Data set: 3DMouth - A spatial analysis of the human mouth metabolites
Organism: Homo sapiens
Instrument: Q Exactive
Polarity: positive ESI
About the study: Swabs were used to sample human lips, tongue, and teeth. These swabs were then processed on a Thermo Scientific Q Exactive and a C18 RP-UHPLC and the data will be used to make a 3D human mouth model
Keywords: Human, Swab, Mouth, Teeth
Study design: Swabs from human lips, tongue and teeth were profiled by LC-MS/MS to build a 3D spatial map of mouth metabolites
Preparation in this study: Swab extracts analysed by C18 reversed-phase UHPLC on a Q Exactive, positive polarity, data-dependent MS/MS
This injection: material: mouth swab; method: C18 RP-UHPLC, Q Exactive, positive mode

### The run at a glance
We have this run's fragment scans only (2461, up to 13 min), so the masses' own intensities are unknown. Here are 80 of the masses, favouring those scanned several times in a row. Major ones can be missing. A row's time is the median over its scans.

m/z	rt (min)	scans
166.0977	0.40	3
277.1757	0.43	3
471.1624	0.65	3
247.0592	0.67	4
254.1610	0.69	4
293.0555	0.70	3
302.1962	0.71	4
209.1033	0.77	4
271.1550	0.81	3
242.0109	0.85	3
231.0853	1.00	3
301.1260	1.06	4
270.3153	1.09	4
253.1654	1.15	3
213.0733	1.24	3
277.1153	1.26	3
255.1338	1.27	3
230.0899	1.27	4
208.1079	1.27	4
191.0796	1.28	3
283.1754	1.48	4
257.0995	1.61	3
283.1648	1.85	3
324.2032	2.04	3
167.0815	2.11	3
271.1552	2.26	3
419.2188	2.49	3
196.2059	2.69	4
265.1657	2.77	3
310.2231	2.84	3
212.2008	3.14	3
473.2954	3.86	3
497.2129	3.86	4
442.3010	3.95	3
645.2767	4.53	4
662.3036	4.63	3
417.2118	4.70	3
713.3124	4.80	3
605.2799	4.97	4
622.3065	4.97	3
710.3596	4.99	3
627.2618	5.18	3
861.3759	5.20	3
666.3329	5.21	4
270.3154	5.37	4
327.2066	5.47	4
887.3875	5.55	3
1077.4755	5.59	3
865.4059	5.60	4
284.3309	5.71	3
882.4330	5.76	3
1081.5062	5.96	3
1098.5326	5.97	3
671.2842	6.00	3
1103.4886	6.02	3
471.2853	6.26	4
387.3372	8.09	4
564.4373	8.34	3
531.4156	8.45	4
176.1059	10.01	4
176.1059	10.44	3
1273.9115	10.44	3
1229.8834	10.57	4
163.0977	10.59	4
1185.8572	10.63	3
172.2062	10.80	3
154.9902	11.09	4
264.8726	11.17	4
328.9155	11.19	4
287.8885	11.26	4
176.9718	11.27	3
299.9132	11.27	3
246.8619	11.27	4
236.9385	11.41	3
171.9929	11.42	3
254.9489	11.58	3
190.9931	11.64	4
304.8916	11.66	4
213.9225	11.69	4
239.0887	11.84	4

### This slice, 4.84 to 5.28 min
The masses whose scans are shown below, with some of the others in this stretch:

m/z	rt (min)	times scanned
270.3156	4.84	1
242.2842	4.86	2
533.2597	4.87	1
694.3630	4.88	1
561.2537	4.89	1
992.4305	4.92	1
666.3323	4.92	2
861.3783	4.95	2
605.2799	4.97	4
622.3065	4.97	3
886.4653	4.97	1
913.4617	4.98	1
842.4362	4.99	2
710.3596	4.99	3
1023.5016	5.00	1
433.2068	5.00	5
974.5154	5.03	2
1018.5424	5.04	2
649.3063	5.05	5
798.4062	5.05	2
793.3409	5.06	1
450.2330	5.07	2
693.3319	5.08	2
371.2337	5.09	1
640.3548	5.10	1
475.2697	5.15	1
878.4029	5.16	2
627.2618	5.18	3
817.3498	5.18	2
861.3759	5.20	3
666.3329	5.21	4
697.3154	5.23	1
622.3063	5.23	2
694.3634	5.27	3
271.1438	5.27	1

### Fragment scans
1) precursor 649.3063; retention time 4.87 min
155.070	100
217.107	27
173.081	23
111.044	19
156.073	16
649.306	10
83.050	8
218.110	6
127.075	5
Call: Tentative composition C30H49O15+.
Ranked candidates for C30H48O15 [M+H]+: O=C1CCCCC(=O)OCCOCCOC(=O)CCCCC(=O)OCCOCCOC(=O)CCCCC(=O)OCCOCCO1 (in silico) 0.22; not listed 0.78
Peaks: m/z 83.050 C5H7O+; m/z 111.044 C6H7O2+; m/z 127.075 C7H11O2+; m/z 217.107 C10H17O5+; m/z 649.306 C30H49O15+ precursor

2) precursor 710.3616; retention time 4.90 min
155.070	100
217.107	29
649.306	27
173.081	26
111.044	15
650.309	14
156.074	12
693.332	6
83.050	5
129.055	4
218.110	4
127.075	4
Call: Likely formula C32H52O16 ([M+NH4]+, ion C32H56NO16+). Likely class: Carboxylic acids and derivatives.
Peaks: m/z 83.050 C5H7O+; m/z 111.044 C6H7O2+; m/z 127.075 C7H11O2+; m/z 129.055 C6H9O3+; m/z 217.107 C10H17O5+; m/z 649.306 C30H49O15+ loss of C2H7NO; m/z 693.332 C32H53O16+ loss of NH3

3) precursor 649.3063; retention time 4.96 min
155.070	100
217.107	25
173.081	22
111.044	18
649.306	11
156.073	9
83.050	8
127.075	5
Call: Tentative composition C30H49O15+.
Ranked candidates for C30H48O15 [M+H]+: O=C1CCCCC(=O)OCCOCCOC(=O)CCCCC(=O)OCCOCCOC(=O)CCCCC(=O)OCCOCCO1 (in silico) 0.22; not listed 0.78
Peaks: m/z 83.050 C5H7O+; m/z 111.044 C6H7O2+; m/z 127.075 C7H11O2+; m/z 217.107 C10H17O5+; m/z 649.306 C30H49O15+ precursor

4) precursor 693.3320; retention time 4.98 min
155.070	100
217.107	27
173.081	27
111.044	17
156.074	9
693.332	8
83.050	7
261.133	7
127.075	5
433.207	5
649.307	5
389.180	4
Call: Likely formula C32H52O16 ([M+H]+, ion C32H53O16+).
Peaks: m/z 83.050 C5H7O+; m/z 111.044 C6H7O2+; m/z 127.075 C7H11O2+; m/z 217.107 C10H17O5+; m/z 261.133 C12H21O6+; m/z 389.180 C18H29O9+; m/z 433.207 C20H33O10+; m/z 649.307 C30H49O15+ loss of C2H4O; m/z 693.332 C32H53O16+ precursor

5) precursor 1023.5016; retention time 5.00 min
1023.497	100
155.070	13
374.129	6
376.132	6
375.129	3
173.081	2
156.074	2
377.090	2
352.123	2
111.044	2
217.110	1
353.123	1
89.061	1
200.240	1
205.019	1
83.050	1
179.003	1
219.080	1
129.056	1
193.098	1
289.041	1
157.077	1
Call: By mass alone: 89.061 C4H9O2+, 83.050 C5H7O+.

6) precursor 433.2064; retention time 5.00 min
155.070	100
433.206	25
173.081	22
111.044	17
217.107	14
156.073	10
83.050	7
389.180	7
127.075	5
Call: Tentatively 1,4,7,14,17,20-hexaoxacyclohexacosane-8,13,21,26-tetrone, O=C1CCCCC(=O)OCCOCCOC(=O)CCCCC(=O)OCCOCCO1 (C20H32O10, [M+H]+).
Ranked candidates for C20H32O10 [M+H]+: 1,4,7,14,17,20-hexaoxacyclohexacosane-8,13,21,26-tetrone, O=C1CCCCC(=O)OCCOCCOC(=O)CCCCC(=O)OCCOCCO1 0.67; not listed 0.33
Peaks: m/z 83.050 C5H7O+; m/z 111.044 C6H7O2+; m/z 127.075 C7H11O2+; m/z 217.107 C10H17O5+; m/z 389.180 C18H29O9+ loss of C2H4O; m/z 433.206 C20H33O10+ precursor

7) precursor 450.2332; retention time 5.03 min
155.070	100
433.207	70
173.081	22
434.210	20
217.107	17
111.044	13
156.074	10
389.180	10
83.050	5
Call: Likely 1,4,7,14,17,20-hexaoxacyclohexacosane-8,13,21,26-tetrone, O=C1CCCCC(=O)OCCOCCOC(=O)CCCCC(=O)OCCOCCO1 (C20H32O10, [M+NH4]+). Likely class: Carboxylic acids and derivatives.
Ranked candidates for C20H32O10 [M+NH4]+: 1,4,7,14,17,20-hexaoxacyclohexacosane-8,13,21,26-tetrone, O=C1CCCCC(=O)OCCOCCOC(=O)CCCCC(=O)OCCOCCO1 0.74; not listed 0.26
Peaks: m/z 83.050 C5H7O+; m/z 111.044 C6H7O2+; m/z 217.107 C10H17O5+; m/z 389.180 C18H29O9+ loss of C2H7NO; m/z 433.207 C20H33O10+ loss of NH3

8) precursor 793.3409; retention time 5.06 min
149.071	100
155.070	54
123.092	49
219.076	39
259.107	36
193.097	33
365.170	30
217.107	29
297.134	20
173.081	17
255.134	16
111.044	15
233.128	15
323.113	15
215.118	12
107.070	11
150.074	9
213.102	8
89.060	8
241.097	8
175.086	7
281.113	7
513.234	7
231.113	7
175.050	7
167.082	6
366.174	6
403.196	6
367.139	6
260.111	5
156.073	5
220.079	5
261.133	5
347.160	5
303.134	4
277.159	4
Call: By mass alone: 123.092 C7H11N2+, 107.070 C4H11O3+, 89.060 C4H9O2+.

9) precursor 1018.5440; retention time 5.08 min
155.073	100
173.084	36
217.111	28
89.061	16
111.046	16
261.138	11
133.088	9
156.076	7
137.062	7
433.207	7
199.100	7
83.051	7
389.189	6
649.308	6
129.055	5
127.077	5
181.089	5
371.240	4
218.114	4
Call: Tentative composition C46H84NO23+.
Peaks: m/z 83.051 C5H7O+; m/z 129.055 C6H9O3+; m/z 371.240 C27H31O+; m/z 389.189 C29H25O+; m/z 433.207 C20H33O10+; m/z 649.308 C30H49O15+

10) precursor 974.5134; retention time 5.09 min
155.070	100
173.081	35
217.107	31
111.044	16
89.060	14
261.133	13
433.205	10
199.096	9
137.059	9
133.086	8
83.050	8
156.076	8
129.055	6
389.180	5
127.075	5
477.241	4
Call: Tentative composition C44H80NO22+.
Peaks: m/z 83.050 C5H7O+; m/z 89.060 C4H9O2+; m/z 111.044 C6H7O2+; m/z 127.075 C7H11O2+; m/z 129.055 C6H9O3+; m/z 137.059 C8H9O2+; m/z 199.096 C10H15O4+; m/z 217.107 C10H17O5+; m/z 261.133 C12H21O6+; m/z 389.180 C18H29O9+; m/z 477.241 C33H33O3+

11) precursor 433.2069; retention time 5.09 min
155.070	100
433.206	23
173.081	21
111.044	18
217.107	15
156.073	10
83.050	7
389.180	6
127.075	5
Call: Tentatively 1,4,7,14,17,20-hexaoxacyclohexacosane-8,13,21,26-tetrone, O=C1CCCCC(=O)OCCOCCOC(=O)CCCCC(=O)OCCOCCO1 (C20H32O10, [M+H]+). Likely class: Carboxylic acids and derivatives.
Ranked candidates for C20H32O10 [M+H]+: 1,4,7,14,17,20-hexaoxacyclohexacosane-8,13,21,26-tetrone, O=C1CCCCC(=O)OCCOCCOC(=O)CCCCC(=O)OCCOCCO1 0.67; not listed 0.33
Peaks: m/z 83.050 C5H7O+; m/z 111.044 C6H7O2+; m/z 127.075 C7H11O2+; m/z 217.107 C10H17O5+; m/z 389.180 C18H29O9+ loss of C2H4O; m/z 433.206 C20H33O10+ precursor

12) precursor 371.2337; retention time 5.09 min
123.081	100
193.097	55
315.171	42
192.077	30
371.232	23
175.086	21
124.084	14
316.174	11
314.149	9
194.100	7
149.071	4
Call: Likely formula C22H30N2O3 ([M+H]+, ion C22H31N2O3+).
Peaks: m/z 123.081 C8H11O+; m/z 149.071 C8H9N2O+; m/z 175.086 C10H11N2O+ loss of C12H20O2; m/z 193.097 C10H13N2O2+ loss of C12H18O; m/z 315.171 C18H23N2O3+ loss of C4H8; m/z 371.232 C22H31N2O3+ precursor

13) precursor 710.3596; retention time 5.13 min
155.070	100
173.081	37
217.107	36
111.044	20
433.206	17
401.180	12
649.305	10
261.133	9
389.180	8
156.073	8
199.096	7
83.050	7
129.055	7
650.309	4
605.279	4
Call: Likely formula C32H52O16 ([M+NH4]+, ion C32H56NO16+).
Peaks: m/z 83.050 C5H7O+; m/z 111.044 C6H7O2+; m/z 129.055 C6H9O3+; m/z 199.096 C10H15O4+; m/z 217.107 C10H17O5+; m/z 261.133 C12H21O6+; m/z 389.180 C18H29O9+; m/z 401.180 C19H29O9+; m/z 433.206 C20H33O10+; m/z 605.279 C28H45O14+ loss of C4H11NO2; m/z 649.305 C30H49O15+ loss of C2H7NO

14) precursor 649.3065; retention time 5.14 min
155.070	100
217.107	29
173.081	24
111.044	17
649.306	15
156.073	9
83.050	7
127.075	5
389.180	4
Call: Tentative composition C30H49O15+.
Ranked candidates for C30H48O15 [M+H]+: O=C1CCCCC(=O)OCCOCCOC(=O)CCCCC(=O)OCCOCCOC(=O)CCCCC(=O)OCCOCCO1 (in silico) 0.22; not listed 0.78
Peaks: m/z 83.050 C5H7O+; m/z 111.044 C6H7O2+; m/z 127.075 C7H11O2+; m/z 217.107 C10H17O5+; m/z 389.180 C18H29O9+; m/z 649.306 C30H49O15+ precursor

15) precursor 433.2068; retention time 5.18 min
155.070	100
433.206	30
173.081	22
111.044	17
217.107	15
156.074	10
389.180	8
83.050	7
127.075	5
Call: Tentatively 1,4,7,14,17,20-hexaoxacyclohexacosane-8,13,21,26-tetrone, O=C1CCCCC(=O)OCCOCCOC(=O)CCCCC(=O)OCCOCCO1 (C20H32O10, [M+H]+).
Ranked candidates for C20H32O10 [M+H]+: 1,4,7,14,17,20-hexaoxacyclohexacosane-8,13,21,26-tetrone, O=C1CCCCC(=O)OCCOCCOC(=O)CCCCC(=O)OCCOCCO1 0.67; not listed 0.33
Peaks: m/z 83.050 C5H7O+; m/z 111.044 C6H7O2+; m/z 127.075 C7H11O2+; m/z 217.107 C10H17O5+; m/z 389.180 C18H29O9+ loss of C2H4O; m/z 433.206 C20H33O10+ precursor

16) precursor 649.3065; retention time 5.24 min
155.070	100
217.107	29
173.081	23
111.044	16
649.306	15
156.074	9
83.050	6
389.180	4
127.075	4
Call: Tentative composition C30H49O15+.
Ranked candidates for C30H48O15 [M+H]+: O=C1CCCCC(=O)OCCOCCOC(=O)CCCCC(=O)OCCOCCOC(=O)CCCCC(=O)OCCOCCO1 (in silico) 0.22; not listed 0.78
Peaks: m/z 83.050 C5H7O+; m/z 111.044 C6H7O2+; m/z 127.075 C7H11O2+; m/z 217.107 C10H17O5+; m/z 389.180 C18H29O9+; m/z 649.306 C30H49O15+ precursor

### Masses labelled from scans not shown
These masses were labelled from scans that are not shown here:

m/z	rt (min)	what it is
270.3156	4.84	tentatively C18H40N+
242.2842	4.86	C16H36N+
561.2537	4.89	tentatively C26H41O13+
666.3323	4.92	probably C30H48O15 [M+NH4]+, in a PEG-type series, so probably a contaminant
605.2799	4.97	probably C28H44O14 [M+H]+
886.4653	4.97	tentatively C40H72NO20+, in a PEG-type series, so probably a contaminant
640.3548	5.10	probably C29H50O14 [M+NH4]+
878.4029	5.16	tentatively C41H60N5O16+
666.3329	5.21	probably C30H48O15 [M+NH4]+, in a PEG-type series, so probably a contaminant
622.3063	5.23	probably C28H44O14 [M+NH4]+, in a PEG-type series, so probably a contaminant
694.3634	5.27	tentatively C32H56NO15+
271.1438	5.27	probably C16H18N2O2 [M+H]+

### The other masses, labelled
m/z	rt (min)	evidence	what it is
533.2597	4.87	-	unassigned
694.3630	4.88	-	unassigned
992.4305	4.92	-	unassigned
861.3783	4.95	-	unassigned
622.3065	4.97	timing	probably [M+NH4]+ of the molecule that gives 605.2799 (C28H44O14)
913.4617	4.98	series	probably a PEG-type polymer or detergent, in a series with steps of C2H4O
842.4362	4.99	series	probably a PEG-type polymer or detergent, in a series with steps of C2H4O
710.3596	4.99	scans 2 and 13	probably C32H52O16 [M+NH4]+, in a PEG-type series, so probably a contaminant
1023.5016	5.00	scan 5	unassigned
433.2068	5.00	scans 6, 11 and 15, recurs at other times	tentatively 1,4,7,14,17,20-hexaoxacyclohexacosane-8,13,21,26-tetrone, C20H32O10 [M+H]+, usually a lab contaminant (perhaps background, or a peak's tail)
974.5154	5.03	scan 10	tentatively C44H80NO22+, in a PEG-type series, so probably a contaminant
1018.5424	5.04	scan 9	tentatively C46H84NO23+, in a PEG-type series, so probably a contaminant
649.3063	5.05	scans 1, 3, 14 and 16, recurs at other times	tentatively C30H49O15+ (perhaps background, or a peak's tail)
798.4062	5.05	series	probably a PEG-type polymer or detergent, in a series with steps of C2H4O
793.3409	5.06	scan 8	unassigned
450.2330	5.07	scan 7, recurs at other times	likely 1,4,7,14,17,20-hexaoxacyclohexacosane-8,13,21,26-tetrone, C20H32O10 [M+NH4]+, usually a lab contaminant (perhaps background, or a peak's tail)
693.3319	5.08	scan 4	probably C32H52O16 [M+H]+
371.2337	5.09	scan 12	probably C22H30N2O3 [M+H]+
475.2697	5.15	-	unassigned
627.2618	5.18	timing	probably [M+Na]+ of the molecule that gives 622.3063 (C28H44O14), in a PEG-type series, so probably a contaminant
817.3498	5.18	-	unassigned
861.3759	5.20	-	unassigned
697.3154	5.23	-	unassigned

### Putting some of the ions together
- At 4.97 min, 2 masses probably come from one molecule, C28H44O14: 605.2799 [M+H]+ and 622.3065 [M+NH4]+.
- At 5.23 min, 2 masses probably come from one molecule, C28H44O14, in a PEG-type series, so probably a contaminant: 622.3063 [M+NH4]+ and 627.2618 [M+Na]+.